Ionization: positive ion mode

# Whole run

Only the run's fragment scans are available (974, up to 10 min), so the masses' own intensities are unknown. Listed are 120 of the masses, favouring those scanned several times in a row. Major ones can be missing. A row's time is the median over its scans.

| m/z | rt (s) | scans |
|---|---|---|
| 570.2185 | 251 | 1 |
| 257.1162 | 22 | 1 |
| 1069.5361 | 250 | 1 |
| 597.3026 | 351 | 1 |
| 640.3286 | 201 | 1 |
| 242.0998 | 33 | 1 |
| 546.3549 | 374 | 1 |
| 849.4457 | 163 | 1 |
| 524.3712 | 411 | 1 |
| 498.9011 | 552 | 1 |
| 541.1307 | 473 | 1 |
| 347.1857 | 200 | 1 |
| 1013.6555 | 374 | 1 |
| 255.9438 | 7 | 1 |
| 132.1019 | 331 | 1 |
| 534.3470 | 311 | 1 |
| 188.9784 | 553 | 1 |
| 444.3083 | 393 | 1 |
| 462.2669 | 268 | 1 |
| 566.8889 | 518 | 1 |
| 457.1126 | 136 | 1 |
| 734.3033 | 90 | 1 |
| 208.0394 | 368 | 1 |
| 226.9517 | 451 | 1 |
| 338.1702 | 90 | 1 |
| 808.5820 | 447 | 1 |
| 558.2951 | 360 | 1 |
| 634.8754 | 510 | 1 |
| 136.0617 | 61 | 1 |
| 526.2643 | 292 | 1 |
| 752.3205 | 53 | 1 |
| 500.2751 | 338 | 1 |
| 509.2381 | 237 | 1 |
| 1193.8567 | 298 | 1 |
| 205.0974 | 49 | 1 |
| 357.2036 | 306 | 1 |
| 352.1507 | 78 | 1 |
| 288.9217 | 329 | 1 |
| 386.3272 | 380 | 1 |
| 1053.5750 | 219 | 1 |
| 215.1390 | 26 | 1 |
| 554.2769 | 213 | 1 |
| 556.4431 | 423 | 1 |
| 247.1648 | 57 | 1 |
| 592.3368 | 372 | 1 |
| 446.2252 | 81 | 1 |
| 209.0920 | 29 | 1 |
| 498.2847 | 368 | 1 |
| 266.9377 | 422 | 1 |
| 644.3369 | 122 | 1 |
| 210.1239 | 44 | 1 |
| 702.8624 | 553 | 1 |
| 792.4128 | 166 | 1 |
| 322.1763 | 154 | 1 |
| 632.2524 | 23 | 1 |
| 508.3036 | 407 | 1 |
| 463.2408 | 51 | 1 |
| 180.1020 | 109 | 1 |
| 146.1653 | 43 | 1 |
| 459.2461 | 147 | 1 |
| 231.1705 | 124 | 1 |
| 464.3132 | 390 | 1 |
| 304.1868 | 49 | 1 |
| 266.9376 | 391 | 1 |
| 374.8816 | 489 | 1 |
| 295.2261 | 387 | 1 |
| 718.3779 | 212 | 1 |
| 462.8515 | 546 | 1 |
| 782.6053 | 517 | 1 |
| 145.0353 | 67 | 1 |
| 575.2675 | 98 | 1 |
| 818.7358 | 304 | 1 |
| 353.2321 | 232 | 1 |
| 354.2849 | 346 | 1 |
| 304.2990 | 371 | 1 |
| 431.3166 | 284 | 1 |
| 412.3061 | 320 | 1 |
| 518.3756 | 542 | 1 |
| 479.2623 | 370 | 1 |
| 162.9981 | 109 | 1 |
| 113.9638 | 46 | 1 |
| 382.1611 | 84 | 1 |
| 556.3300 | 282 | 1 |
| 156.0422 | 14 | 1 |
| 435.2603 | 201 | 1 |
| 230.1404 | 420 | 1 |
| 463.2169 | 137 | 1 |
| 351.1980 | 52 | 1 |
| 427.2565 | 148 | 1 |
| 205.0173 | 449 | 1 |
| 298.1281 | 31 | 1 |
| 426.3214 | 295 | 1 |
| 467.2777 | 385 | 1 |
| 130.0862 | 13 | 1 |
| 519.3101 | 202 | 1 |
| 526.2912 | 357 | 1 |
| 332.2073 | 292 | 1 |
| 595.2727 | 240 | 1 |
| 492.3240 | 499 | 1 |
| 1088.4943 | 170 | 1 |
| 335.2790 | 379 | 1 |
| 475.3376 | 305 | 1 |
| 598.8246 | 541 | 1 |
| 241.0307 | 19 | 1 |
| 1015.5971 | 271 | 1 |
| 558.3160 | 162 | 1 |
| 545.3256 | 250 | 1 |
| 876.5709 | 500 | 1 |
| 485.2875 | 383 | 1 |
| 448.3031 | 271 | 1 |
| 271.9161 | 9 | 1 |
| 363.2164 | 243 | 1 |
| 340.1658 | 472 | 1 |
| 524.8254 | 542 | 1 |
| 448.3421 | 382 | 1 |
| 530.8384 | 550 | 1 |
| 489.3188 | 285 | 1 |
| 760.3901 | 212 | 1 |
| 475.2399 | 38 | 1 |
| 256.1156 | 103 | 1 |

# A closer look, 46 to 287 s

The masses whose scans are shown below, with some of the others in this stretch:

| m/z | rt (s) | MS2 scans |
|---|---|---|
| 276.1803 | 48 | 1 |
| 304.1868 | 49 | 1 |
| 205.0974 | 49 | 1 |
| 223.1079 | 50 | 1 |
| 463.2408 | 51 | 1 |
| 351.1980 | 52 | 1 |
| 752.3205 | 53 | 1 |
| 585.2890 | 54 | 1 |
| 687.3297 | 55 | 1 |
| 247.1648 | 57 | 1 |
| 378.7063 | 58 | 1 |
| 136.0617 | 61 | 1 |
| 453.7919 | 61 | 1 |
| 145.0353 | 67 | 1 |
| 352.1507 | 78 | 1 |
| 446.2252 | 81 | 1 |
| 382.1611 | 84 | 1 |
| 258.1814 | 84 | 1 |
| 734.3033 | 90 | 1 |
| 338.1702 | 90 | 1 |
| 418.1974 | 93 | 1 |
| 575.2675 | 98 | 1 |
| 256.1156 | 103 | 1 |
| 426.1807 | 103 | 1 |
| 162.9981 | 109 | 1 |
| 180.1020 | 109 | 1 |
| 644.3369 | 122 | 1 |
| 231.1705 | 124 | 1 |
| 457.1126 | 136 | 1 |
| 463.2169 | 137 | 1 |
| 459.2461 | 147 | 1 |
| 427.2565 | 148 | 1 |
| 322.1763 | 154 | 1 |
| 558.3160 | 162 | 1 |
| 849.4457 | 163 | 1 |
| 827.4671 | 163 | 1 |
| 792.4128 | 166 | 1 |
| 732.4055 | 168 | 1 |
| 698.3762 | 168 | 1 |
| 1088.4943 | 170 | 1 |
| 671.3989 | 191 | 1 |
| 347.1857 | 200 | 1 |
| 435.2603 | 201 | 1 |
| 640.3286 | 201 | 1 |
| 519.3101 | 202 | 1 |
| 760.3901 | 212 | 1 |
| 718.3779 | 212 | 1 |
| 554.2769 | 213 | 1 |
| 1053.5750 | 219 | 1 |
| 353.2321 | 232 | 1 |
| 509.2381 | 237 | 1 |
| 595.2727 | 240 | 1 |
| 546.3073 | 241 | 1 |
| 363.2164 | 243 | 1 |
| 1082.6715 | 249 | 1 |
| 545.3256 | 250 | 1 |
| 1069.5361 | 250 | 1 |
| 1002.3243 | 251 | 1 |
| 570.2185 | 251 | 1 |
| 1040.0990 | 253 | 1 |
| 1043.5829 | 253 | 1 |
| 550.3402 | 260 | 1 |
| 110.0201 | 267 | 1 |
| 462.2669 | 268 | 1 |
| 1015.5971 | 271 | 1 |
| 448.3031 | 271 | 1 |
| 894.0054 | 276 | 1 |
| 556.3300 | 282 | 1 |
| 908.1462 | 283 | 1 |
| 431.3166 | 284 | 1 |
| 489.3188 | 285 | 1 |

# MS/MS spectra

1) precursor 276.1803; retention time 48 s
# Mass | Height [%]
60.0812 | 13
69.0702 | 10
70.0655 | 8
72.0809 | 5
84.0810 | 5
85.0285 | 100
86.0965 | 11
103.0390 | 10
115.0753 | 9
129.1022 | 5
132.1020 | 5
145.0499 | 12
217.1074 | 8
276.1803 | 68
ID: [M+H]+ of CAR 6:0;O, C13H25NO5 (rule-based lipid annotation).
Annotated peaks:
- 60.0812 = C3H10N+
- 69.0702 = C5H9+
- 70.0655 = C4H8N+
- 72.0809 = C4H10N+
- 84.0810 = C5H10N+ (loss of C8H16O5)
- 85.0285 = C4H5O2+ (loss of C9H21NO3)
- 86.0965 = C5H12N+ (loss of C8H14O5)
- 103.0390 = C4H7O3+ (loss of C9H19NO2)
- 115.0753 = C6H11O2+ (loss of C7H15NO3)
- 132.1020 = C6H14NO2+ (loss of C7H12O3)
- 145.0499 = C6H9O4+ (loss of C7H17NO)
- 217.1074 = C10H17O5+ (loss of C3H9N)
- 276.1803 = precursor

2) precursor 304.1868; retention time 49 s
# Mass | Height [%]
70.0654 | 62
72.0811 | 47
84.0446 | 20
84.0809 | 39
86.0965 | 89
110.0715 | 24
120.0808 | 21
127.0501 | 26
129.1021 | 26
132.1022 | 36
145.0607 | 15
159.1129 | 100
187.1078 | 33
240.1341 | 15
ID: C13H26N3O5+; most likely C13H25N3O5 as [M+H]+. No structure assigned. Confidence 0.96.
Annotated peaks:
- 70.0654 = C4H8N+
- 72.0811 = C4H10N+
- 84.0446 = C4H6NO+
- 84.0809 = C5H10N+
- 86.0965 = C5H12N+
- 110.0715 = C5H8N3+ (loss of C8H18O5)
- 120.0808 = C8H10N+
- 127.0501 = C5H7N2O2+ (loss of C8H19NO3)
- 129.1021 = C6H13N2O+ (loss of C7H13NO4)
- 132.1022 = C6H14NO2+ (loss of C7H12N2O3)
- 145.0607 = C5H9N2O3+ (loss of C8H17NO2)
- 159.1129 = C7H15N2O2+ (loss of C6H11NO3)
- 187.1078 = C8H15N2O3+ (loss of C5H11NO2)
- 240.1341 = C11H18N3O3+
Ranked candidates for C13H25N3O5 [M+H]+:
- Ser-Val-Val, CC(C)C(NC(=O)C(NC(=O)C(N)CO)C(C)C)C(=O)O (0.32)
- other (0.68)

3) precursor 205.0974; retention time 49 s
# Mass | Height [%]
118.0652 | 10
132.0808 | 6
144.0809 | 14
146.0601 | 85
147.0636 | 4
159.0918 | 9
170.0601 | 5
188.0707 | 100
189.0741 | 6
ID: Level 2: Tryptophan | C11H12N2O2 | [M+H]+ | NC(Cc1c[nH]c2ccccc12)C(=O)O Alternative with the same formula: O=C(O)CNCc1c[nH]c2ccccc12. (Organoheterocyclic compounds / Indoles and derivatives).
Annotated peaks:
- 118.0652 = C8H8N+ (loss of C3H5NO2)
- 132.0808 = C9H10N+ (loss of C2H3NO2)
- 144.0809 = C10H10N+ (loss of CH3NO2)
- 146.0601 = C9H8NO+ (loss of C2H5NO)
- 159.0918 = C10H11N2+ (loss of CH2O2)
- 170.0601 = C11H8NO+ (loss of H2O + NH3)
- 188.0707 = C11H10NO2+ (loss of NH3)

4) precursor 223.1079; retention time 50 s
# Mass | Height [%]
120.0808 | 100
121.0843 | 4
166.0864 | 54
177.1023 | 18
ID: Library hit: Glycyl-L-phenylalanine; C11H14N2O3; [M+H]+; NCC(=O)NC(Cc1ccccc1)C(=O)O. (Organic acids and derivatives > Carboxylic acids and derivatives).
Annotated peaks:
- 120.0808 = C8H10N+ phenylalanine immonium
- 166.0864 = C9H12NO2+ (piece *NC(Cc1ccccc1)C(=O)O)
- 177.1023 = C10H13N2O+ (loss of CH2O2)

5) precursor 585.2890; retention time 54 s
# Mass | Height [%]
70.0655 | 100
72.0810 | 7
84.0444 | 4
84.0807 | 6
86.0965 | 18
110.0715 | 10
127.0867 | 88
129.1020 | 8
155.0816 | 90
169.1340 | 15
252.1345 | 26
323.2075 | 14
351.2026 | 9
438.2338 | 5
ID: C25H41N6O10+; most likely C25H40N6O10 as [M+H]+. No structure assigned. Confidence 0.96. Class: Polypeptides.
Annotated peaks:
- 70.0655 = C4H8N+
- 72.0810 = C4H10N+
- 84.0444 = C4H6NO+
- 84.0807 = C5H10N+
- 86.0965 = C5H12N+
- 110.0715 = C5H8N3+
- 127.0867 = C6H11N2O+
- 129.1020 = C6H13N2O+
- 155.0816 = C7H11N2O2+
- 169.1340 = C9H17N2O+
- 252.1345 = C12H18N3O3+
Ranked candidates for C25H40N6O10 [M+H]+:
- CC(C)C(NC(=O)C1CCCN1C(=O)C1CCCN1C(=O)CN)C(=O)NC(CO)C(=O)NC(CCC(=O)O)C(=O)O (in silico) (0.21)
- other (0.79)

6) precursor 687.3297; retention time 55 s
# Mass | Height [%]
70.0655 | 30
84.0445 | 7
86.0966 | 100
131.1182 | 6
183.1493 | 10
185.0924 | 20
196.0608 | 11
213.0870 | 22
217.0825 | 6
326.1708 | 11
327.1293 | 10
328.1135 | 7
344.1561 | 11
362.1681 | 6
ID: C28H47N8O12+; most likely C28H46N8O12 as [M+H]+. No structure assigned. Confidence 0.95. Class: Polypeptides.
Annotated peaks:
- 70.0655 = C4H8N+
- 84.0445 = C4H6NO+
- 86.0966 = C5H12N+
- 131.1182 = C6H15N2O+
- 183.1493 = C10H19N2O+
- 185.0924 = C8H13N2O3+
- 196.0608 = C9H10NO4+
- 213.0870 = C9H13N2O4+
- 326.1708 = C15H24N3O5+
- 362.1681 = C13H24N5O7+
Ranked candidates for C28H46N8O12 [M+H]+:
- CCC(C)C(NC(=O)C1CCCN1C(=O)C(N)CC(=O)O)C(=O)NC(CCC(N)=O)C(=O)NC(CC(N)=O)C(=O)NC(C(=O)O)C(C)O (in silico) (0.16)
- other (0.84)

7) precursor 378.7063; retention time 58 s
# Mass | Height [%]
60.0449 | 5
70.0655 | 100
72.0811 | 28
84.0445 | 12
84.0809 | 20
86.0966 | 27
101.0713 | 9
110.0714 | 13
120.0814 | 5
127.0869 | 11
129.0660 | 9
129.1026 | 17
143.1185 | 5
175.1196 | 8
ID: Low-mass fragments fit 143.1185 C7H15N2O+, 129.1026 C6H13N2O+, 129.0660 C5H9N2O2+, 127.0869 C6H11N2O+, 110.0714 C5H8N3+, 101.0713 C4H9N2O+, 86.0966 C5H12N+, 84.0809 C5H10N+, 84.0445 C4H6NO+, 72.0811 C4H10N+, 70.0655 C4H8N+, 60.0449 C2H6NO+. Possible markers: 86.0966 (leucine or isoleucine immonium), 84.0809 (lysine or pipecolate immonium), 70.0655 (proline immonium). No formula scored well. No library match.

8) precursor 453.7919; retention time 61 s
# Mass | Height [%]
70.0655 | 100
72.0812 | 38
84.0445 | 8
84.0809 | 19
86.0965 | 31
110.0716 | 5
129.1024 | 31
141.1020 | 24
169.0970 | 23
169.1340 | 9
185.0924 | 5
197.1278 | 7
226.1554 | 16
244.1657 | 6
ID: Low-mass fragments fit 169.1340 C9H17N2O+, 141.1020 C7H13N2O+, 129.1024 C6H13N2O+, 110.0716 C5H8N3+, 86.0965 C5H12N+, 84.0809 C5H10N+, 84.0445 C4H6NO+, 72.0812 C4H10N+, 70.0655 C4H8N+. Possible markers: 86.0965 (leucine or isoleucine immonium), 84.0809 (lysine or pipecolate immonium), 70.0655 (proline immonium). No formula scored well. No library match.

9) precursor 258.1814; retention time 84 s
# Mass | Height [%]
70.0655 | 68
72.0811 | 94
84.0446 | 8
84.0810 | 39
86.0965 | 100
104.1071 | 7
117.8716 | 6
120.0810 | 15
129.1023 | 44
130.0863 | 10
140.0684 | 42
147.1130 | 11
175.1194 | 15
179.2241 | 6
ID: Candidate ion formulas, none certain: C12H24N3O3+, score 0.78. If right, neutral C12H23N3O3, [M+H]+. Under C12H24N3O3+: peaks explained: 147.1130 C6H15N2O2+, 130.0863 C6H12NO2+, 129.1023 C6H13N2O+, 120.0810 C8H10N+, 104.1071 C5H14NO+, 86.0965 C5H12N+, 84.0810 C5H10N+, 84.0446 C4H6NO+, 72.0811 C4H10N+, 70.0655 C4H8N+. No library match.

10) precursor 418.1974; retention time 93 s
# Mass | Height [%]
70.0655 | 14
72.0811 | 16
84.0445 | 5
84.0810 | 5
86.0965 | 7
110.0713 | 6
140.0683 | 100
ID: Low-mass fragments fit 110.0713 C5H8N3+, 86.0965 C5H12N+, 84.0445 C4H6NO+, 72.0811 C4H10N+, 70.0655 C4H8N+. No formula scored well. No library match.

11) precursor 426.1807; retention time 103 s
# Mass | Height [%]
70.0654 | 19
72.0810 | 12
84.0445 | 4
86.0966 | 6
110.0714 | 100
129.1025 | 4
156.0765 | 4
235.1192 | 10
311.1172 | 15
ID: C18H28N5O5S+; most likely C18H27N5O5S as [M+H]+. No structure assigned. Confidence 0.88.
Annotated peaks:
- 70.0654 = C4H8N+
- 72.0810 = C4H10N+
- 86.0966 = C5H12N+
- 110.0714 = C5H8N3+
- 235.1192 = C11H15N4O2+ (loss of C7H13NO3S)
- 311.1172 = C13H19N4O3S+ (loss of C5H9NO2)
Ranked candidates for C18H27N5O5S [M+H]+:
- CSCCC(NC(C)=O)C(=O)NC(Cc1cnc[nH]1)C(=O)N1CCCC1C(=O)O (in silico) (0.18)
- other (0.82)

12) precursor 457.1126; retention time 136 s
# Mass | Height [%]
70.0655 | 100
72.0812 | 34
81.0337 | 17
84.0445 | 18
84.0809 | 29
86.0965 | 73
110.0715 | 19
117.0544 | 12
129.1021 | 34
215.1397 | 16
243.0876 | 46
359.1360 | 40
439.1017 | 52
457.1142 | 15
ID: [M+H]+ of C17H21N4O9P; best candidate, uncertain: flavin mononucleotide, Cc1cc2nc3c(O)nc(=O)nc-3n(CC(O)C(O)C(O)COP(=O)(O)O)c2cc1C. Confidence 0.61. Class: Pteridines and derivatives.
Annotated peaks:
- 70.0655 = C4H8N+
- 72.0812 = C4H10N+
- 81.0337 = C5H5O+
- 84.0445 = C4H6NO+
- 84.0809 = C5H10N+
- 86.0965 = C5H12N+
- 110.0715 = C5H8N3+
- 117.0544 = C5H9O3+
- 129.1021 = C6H13N2O+
- 243.0876 = C12H11N4O2+
- 359.1360 = C17H19N4O5+ (loss of H3PO4)
- 439.1017 = C17H20N4O8P+ (loss of H2O)
- 457.1142 = precursor
Ranked candidates for C17H21N4O9P [M+H]+:
- flavin mononucleotide, Cc1cc2nc3c(O)nc(=O)nc-3n(CC(O)C(O)C(O)COP(=O)(O)O)c2cc1C (0.61)
- Cc1cc2nc3c(=O)[nH]c(=O)nc-3n(CC(O)C(OP(=O)(O)O)C(O)CO)c2cc1C (0.14)
- Cc1cc2nc3c(=O)[nH]c(=O)nc-3n(CC(O)C(O)C(CO)OP(=O)(O)O)c2cc1C (0.09)
- Cc1ccc2c(nc3c(=O)[nH]c(=O)nc-3n2CC(O)C(O)C(O)COP(=O)(O)O)c1C (0.06)
- Cc1cc2nc3c(=O)n(P(=O)(O)O)c(=O)nc-3n(CC(O)C(O)C(O)CO)c2cc1C (0.05)
- other (0.05)

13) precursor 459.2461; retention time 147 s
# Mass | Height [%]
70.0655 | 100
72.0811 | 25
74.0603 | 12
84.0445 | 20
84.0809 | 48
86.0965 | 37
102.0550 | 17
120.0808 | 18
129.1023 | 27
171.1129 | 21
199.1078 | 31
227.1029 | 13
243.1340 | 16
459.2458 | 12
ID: Low-mass fragments fit 171.1129 C8H15N2O2+, 129.1023 C6H13N2O+, 120.0808 C8H10N+, 102.0550 C4H8NO2+, 86.0965 C5H12N+, 84.0809 C5H10N+, 84.0445 C4H6NO+, 74.0603 C3H8NO+, 72.0811 C4H10N+, 70.0655 C4H8N+. Possible markers: 120.0808 (phenylalanine immonium), 86.0965 (leucine or isoleucine immonium), 84.0809 (lysine or pipecolate immonium). No formula scored well. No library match.

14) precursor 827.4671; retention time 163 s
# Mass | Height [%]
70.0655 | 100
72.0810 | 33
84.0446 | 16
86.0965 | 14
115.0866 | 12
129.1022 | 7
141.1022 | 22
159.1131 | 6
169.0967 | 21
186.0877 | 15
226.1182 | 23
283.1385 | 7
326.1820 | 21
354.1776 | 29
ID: Best ion formula, uncertain: C36H63N10O12+. Confidence 0.59.
Annotated peaks:
- 70.0655 = C4H8N+
- 72.0810 = C4H10N+
- 84.0446 = C4H6NO+
- 86.0965 = C5H12N+
- 115.0866 = C5H11N2O+
- 129.1022 = C6H13N2O+
- 141.1022 = C7H13N2O+
- 159.1131 = C7H15N2O2+
- 169.0967 = C8H13N2O2+
- 186.0877 = C7H12N3O3+
- 226.1182 = C10H16N3O3+

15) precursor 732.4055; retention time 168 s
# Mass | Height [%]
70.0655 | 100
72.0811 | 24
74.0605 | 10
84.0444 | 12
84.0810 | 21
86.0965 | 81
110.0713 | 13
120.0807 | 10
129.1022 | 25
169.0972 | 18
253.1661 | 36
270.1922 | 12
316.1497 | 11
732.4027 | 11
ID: Best ion formula, uncertain: C34H54N9O9+. Confidence 0.59.
Annotated peaks:
- 70.0655 = C4H8N+
- 72.0811 = C4H10N+
- 74.0605 = C3H8NO+
- 84.0444 = C4H6NO+
- 84.0810 = C5H10N+
- 86.0965 = C5H12N+
- 110.0713 = C5H8N3+
- 120.0807 = C8H10N+
- 129.1022 = C6H13N2O+
- 169.0972 = C8H13N2O2+
- 253.1661 = C12H21N4O2+
- 270.1922 = C12H24N5O2+
- 316.1497 = C13H22N3O6+
- 732.4027 = precursor

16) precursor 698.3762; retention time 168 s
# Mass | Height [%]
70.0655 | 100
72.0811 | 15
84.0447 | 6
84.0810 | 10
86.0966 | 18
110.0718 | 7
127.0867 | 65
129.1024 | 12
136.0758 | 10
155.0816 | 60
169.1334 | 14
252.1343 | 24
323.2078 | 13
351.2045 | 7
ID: Low-mass fragments fit 169.1334 C9H17N2O+, 155.0816 C7H11N2O2+, 136.0758 C8H10NO+, 129.1024 C6H13N2O+, 127.0867 C6H11N2O+, 110.0718 C5H8N3+, 86.0966 C5H12N+, 84.0810 C5H10N+, 84.0447 C4H6NO+, 72.0811 C4H10N+, 70.0655 C4H8N+. Possible markers: 86.0966 (leucine or isoleucine immonium), 70.0655 (proline immonium). Candidate ion formulas, none certain: C36H52N5O9+, score 0.09. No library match.

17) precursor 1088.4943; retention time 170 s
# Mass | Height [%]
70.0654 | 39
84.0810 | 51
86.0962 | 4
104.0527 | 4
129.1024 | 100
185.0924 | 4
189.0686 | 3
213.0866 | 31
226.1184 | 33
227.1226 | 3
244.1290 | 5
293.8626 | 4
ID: Low-mass fragments fit 129.1024 C6H13N2O+, 84.0810 C5H10N+, 70.0654 C4H8N+. Possible markers: 84.0810 (lysine or pipecolate immonium), 70.0654 (proline immonium). No formula scored well. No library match.

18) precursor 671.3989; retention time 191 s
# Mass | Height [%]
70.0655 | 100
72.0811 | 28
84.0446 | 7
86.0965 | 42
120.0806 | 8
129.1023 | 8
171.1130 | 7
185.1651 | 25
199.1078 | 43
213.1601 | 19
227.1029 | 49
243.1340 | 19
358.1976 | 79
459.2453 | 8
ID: C31H55N6O10+; most likely C31H54N6O10 as [M+H]+. No structure assigned. Confidence 0.82.
Annotated peaks:
- 70.0655 = C4H8N+
- 72.0811 = C4H10N+
- 84.0446 = C4H6NO+
- 86.0965 = C5H12N+
- 120.0806 = C8H10N+
- 129.1023 = C6H13N2O+
- 171.1130 = C8H15N2O2+
- 185.1651 = C10H21N2O+
- 199.1078 = C9H15N2O3+
- 213.1601 = C11H21N2O2+
- 227.1029 = C10H15N2O4+
- 243.1340 = C11H19N2O4+
- 358.1976 = C16H28N3O6+
- 459.2453 = C20H35N4O8+

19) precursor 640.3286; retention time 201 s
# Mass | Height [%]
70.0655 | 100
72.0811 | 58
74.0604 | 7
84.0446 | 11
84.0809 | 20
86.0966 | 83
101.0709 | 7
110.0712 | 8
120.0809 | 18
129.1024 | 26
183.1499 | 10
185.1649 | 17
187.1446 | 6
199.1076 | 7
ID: Low-mass fragments fit 129.1024 C6H13N2O+, 120.0809 C8H10N+, 110.0712 C5H8N3+, 101.0709 C4H9N2O+, 86.0966 C5H12N+, 84.0809 C5H10N+, 84.0446 C4H6NO+, 74.0604 C3H8NO+, 72.0811 C4H10N+, 70.0655 C4H8N+. Possible markers: 120.0809 (phenylalanine immonium), 86.0966 (leucine or isoleucine immonium), 84.0809 (lysine or pipecolate immonium). No formula scored well. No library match.

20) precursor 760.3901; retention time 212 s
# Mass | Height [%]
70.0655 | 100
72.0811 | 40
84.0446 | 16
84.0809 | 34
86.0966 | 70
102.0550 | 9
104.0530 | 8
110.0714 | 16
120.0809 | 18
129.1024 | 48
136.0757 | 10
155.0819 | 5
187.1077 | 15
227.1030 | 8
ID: Best ion formula, uncertain: C36H54N7O11+. The call may need more than this one scan. Confidence 0.56.
Annotated peaks:
- 70.0655 = C4H8N+
- 72.0811 = C4H10N+
- 84.0446 = C4H6NO+
- 84.0809 = C5H10N+
- 86.0966 = C5H12N+
- 102.0550 = C4H8NO2+
- 110.0714 = C5H8N3+
- 120.0809 = C8H10N+
- 129.1024 = C6H13N2O+
- 136.0757 = C8H10NO+
- 155.0819 = C7H11N2O2+
- 187.1077 = C8H15N2O3+
- 227.1030 = C10H15N2O4+

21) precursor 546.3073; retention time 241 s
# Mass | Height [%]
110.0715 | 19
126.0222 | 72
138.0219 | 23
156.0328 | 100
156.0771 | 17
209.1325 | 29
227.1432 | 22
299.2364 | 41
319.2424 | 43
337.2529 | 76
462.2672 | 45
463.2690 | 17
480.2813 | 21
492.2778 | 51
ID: [M+H]+ of C27H47NO8S; a weak lead is CC(CCC(=O)NC(CO)CS(=O)(=O)O)C1CCC2C3C(O)CC4CC(O)CCC4(C)C3CC(O)C12C or something close to it. Confidence 0.51. Class: Steroids and steroid derivatives.
Annotated peaks:
- 126.0222 = C2H8NO3S+
- 138.0219 = C3H8NO3S+
- 156.0328 = C3H10NO4S+
- 209.1325 = C16H17+
- 227.1432 = C16H19O+
- 299.2364 = C21H31O+
- 319.2424 = C24H31+
- 337.2529 = C24H33O+
- 462.2672 = C26H40NO4S+
- 492.2778 = C27H42NO5S+ (loss of 3 H2O)
Ranked candidates for C27H47NO8S [M+H]+:
- CC(CCC(=O)NC(CO)CS(=O)(=O)O)C1CCC2C3C(O)CC4CC(O)CCC4(C)C3CC(O)C12C (0.41)
- other (0.59)

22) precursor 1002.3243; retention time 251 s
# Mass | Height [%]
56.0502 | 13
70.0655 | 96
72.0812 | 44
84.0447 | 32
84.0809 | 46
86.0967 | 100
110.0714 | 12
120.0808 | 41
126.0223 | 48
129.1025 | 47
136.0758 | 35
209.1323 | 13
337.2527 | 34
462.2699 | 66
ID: Low-mass fragments fit 136.0758 C8H10NO+, 129.1025 C6H13N2O+, 120.0808 C8H10N+, 110.0714 C5H8N3+, 86.0967 C5H12N+, 84.0809 C5H10N+, 84.0447 C4H6NO+, 72.0812 C4H10N+, 70.0655 C4H8N+. Possible markers: 136.0758 (tyrosine immonium), 120.0808 (phenylalanine immonium), 86.0967 (leucine or isoleucine immonium). No formula scored well. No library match.

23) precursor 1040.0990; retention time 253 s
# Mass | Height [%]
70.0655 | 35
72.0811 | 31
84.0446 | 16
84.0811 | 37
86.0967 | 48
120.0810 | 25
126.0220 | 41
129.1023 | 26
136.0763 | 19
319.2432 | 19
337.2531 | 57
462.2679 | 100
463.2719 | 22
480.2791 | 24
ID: Low-mass fragments fit 136.0763 C8H10NO+, 129.1023 C6H13N2O+, 120.0810 C8H10N+, 86.0967 C5H12N+, 84.0811 C5H10N+, 84.0446 C4H6NO+, 72.0811 C4H10N+, 70.0655 C4H8N+. Possible markers: 136.0763 (tyrosine immonium), 120.0810 (phenylalanine immonium), 86.0967 (leucine or isoleucine immonium). No formula scored well. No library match.

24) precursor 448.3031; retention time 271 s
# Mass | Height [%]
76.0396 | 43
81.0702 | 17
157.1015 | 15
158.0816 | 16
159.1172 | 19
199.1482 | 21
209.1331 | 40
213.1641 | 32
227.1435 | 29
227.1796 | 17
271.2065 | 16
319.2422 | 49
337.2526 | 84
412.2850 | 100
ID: [M+H-H2O]+ of C26H43NO6; best candidate, uncertain: glycocholic acid, CC(CCC(=O)NCC(=O)O)C1CCC2C3C(O)CC4CC(O)CCC4(C)C3CC(O)C12C. Confidence 0.61. Class: Steroids and steroid derivatives.
Annotated peaks:
- 76.0396 = C2H6NO2+
- 81.0702 = C6H9+
- 157.1015 = C12H13+
- 158.0816 = C7H12NO3+
- 159.1172 = C12H15+
- 199.1482 = C15H19+
- 209.1331 = C16H17+
- 213.1641 = C16H21+
- 227.1435 = C16H19O+
- 227.1796 = C17H23+
- 271.2065 = C19H27O+ (loss of C7H15NO4)
- 319.2422 = C24H31+
- 337.2526 = C24H33O+
- 412.2850 = C26H38NO3+ (loss of 2 H2O)
Ranked candidates for C26H43NO6 [M+H-H2O]+:
- glycocholic acid, CC(CCC(=O)NCC(=O)O)C1CCC2C3C(O)CC4CC(O)CCC4(C)C3CC(O)C12C (0.61)
- CC(CCC(=O)NCC(=O)O)C1CCC2C3(O)CCC4CC(O)CCC4(C)C3CC(O)C12C (0.05)
- other (0.34)

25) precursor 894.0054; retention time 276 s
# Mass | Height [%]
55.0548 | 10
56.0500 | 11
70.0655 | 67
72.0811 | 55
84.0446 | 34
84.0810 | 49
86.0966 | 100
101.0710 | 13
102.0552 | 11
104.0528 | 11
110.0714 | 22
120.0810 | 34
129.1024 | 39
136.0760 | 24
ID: Low-mass fragments fit 136.0760 C8H10NO+, 129.1024 C6H13N2O+, 120.0810 C8H10N+, 110.0714 C5H8N3+, 102.0552 C4H8NO2+, 101.0710 C4H9N2O+, 86.0966 C5H12N+, 84.0810 C5H10N+, 84.0446 C4H6NO+, 72.0811 C4H10N+, 70.0655 C4H8N+, 56.0500 C3H6N+, 55.0548 C4H7+. Possible markers: 136.0760 (tyrosine immonium), 120.0810 (phenylalanine immonium), 110.0714 (histidine immonium). No formula scored well. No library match.

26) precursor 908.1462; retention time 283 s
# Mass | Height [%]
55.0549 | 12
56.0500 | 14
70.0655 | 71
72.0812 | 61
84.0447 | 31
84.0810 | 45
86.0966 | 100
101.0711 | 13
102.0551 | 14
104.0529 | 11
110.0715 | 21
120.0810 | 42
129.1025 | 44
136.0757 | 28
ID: Low-mass fragments fit 136.0757 C8H10NO+, 129.1025 C6H13N2O+, 120.0810 C8H10N+, 110.0715 C5H8N3+, 102.0551 C4H8NO2+, 101.0711 C4H9N2O+, 86.0966 C5H12N+, 84.0810 C5H10N+, 84.0447 C4H6NO+, 72.0812 C4H10N+, 70.0655 C4H8N+, 56.0500 C3H6N+, 55.0549 C4H7+. Possible markers: 136.0757 (tyrosine immonium), 120.0810 (phenylalanine immonium), 110.0715 (histidine immonium). No formula scored well. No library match.

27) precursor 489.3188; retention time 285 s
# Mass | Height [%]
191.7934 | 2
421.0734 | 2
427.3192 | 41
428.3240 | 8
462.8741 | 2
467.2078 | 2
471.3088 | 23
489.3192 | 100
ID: C27H46NaO6+; most likely C27H46O6 as [M+Na]+. No structure assigned. Confidence 0.94. Class: Steroids and steroid derivatives.
Annotated peaks:
- 427.3192 = C26H44NaO3+ (loss of CH2O3)
- 471.3088 = C27H44NaO5+ (loss of H2O)
- 489.3192 = precursor
Ranked candidates for C27H46O6 [M+Na]+:
- CC(CCC(O)C(C)C(=O)O)C1CCC2C3C(O)CC4CC(O)CCC4(C)C3CC(O)C12C (0.07)
- CC(CCCC(C)(O)C(=O)O)C1CCC2C3C(O)CC4CC(O)CCC4(C)C3CC(O)C12C (0.05)
- other (0.88)

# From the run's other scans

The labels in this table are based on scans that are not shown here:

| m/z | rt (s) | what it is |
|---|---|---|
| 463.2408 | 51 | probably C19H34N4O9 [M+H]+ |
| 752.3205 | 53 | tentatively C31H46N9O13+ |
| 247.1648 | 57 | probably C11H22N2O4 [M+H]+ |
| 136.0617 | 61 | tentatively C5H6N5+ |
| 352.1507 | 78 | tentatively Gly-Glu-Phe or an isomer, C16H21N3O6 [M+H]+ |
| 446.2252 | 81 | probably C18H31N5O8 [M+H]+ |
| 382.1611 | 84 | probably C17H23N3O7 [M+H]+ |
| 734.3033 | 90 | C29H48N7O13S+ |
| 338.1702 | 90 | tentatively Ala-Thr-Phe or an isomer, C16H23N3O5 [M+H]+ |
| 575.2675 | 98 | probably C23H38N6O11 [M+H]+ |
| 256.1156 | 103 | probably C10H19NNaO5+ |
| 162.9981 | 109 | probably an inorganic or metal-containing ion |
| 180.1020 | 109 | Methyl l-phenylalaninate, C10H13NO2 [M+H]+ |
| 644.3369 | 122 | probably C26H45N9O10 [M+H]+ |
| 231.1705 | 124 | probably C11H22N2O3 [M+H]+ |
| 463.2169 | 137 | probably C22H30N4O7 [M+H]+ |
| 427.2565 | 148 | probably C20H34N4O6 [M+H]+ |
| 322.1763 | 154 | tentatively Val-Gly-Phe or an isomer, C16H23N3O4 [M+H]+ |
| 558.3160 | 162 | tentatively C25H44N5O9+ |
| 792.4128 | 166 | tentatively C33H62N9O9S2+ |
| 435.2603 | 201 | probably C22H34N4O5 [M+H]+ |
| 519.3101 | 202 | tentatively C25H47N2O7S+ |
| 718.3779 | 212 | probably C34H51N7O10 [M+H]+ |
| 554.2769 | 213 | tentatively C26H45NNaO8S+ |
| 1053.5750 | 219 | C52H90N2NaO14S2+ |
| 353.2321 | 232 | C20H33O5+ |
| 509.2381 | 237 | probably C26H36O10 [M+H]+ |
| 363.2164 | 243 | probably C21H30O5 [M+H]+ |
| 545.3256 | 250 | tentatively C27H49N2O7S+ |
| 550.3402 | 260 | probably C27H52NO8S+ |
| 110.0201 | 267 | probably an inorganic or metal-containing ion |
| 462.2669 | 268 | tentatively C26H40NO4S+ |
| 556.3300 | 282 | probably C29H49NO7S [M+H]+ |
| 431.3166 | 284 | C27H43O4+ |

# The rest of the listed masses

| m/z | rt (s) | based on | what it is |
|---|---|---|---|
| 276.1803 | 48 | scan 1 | CAR 6:0;O, C13H25NO5 [M+H]+ |
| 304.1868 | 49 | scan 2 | probably C13H25N3O5 [M+H]+ |
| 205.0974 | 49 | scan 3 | putatively Tryptophan or an isomer, C11H12N2O2 [M+H]+ |
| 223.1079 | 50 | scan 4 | putatively Glycyl-L-phenylalanine, C11H14N2O3 [M+H]+ |
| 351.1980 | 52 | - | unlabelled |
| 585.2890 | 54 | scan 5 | probably C25H40N6O10 [M+H]+ |
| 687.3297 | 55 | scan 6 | probably C28H46N8O12 [M+H]+ |
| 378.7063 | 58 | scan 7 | unlabelled |
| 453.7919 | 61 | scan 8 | unlabelled |
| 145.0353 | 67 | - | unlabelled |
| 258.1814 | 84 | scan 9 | unlabelled |
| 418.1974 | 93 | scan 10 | unlabelled |
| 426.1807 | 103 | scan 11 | probably C18H27N5O5S [M+H]+ |
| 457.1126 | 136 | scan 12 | tentatively flavin mononucleotide, C17H21N4O9P [M+H]+ |
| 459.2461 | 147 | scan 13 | unlabelled |
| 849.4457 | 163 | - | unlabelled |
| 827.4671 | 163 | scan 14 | tentatively C36H63N10O12+ |
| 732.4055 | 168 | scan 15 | tentatively C34H54N9O9+ |
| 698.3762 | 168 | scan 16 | unlabelled |
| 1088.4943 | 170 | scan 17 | unlabelled |
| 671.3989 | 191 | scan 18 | probably C31H54N6O10 [M+H]+ |
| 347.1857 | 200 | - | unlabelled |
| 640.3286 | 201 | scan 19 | unlabelled |
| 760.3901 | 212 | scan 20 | tentatively C36H54N7O11+ |
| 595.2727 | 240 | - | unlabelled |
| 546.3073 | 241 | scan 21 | tentatively CC(CCC(=O)NC(CO)CS(=O)(=O)O)C1CCC2C3C(O)CC4CC(O)CCC4(C)C3CC(O)C12C or an isomer, C27H47NO8S [M+H]+ |
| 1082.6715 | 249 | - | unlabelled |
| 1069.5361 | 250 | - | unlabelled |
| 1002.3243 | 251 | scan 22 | unlabelled |
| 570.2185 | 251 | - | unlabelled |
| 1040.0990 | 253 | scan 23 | unlabelled |
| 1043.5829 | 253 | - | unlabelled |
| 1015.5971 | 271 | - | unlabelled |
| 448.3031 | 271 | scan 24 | tentatively glycocholic acid, C26H43NO6 [M+H-H2O]+ |
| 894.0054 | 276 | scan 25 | unlabelled |
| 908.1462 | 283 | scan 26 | unlabelled |
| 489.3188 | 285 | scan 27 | probably C27H46O6 [M+Na]+ |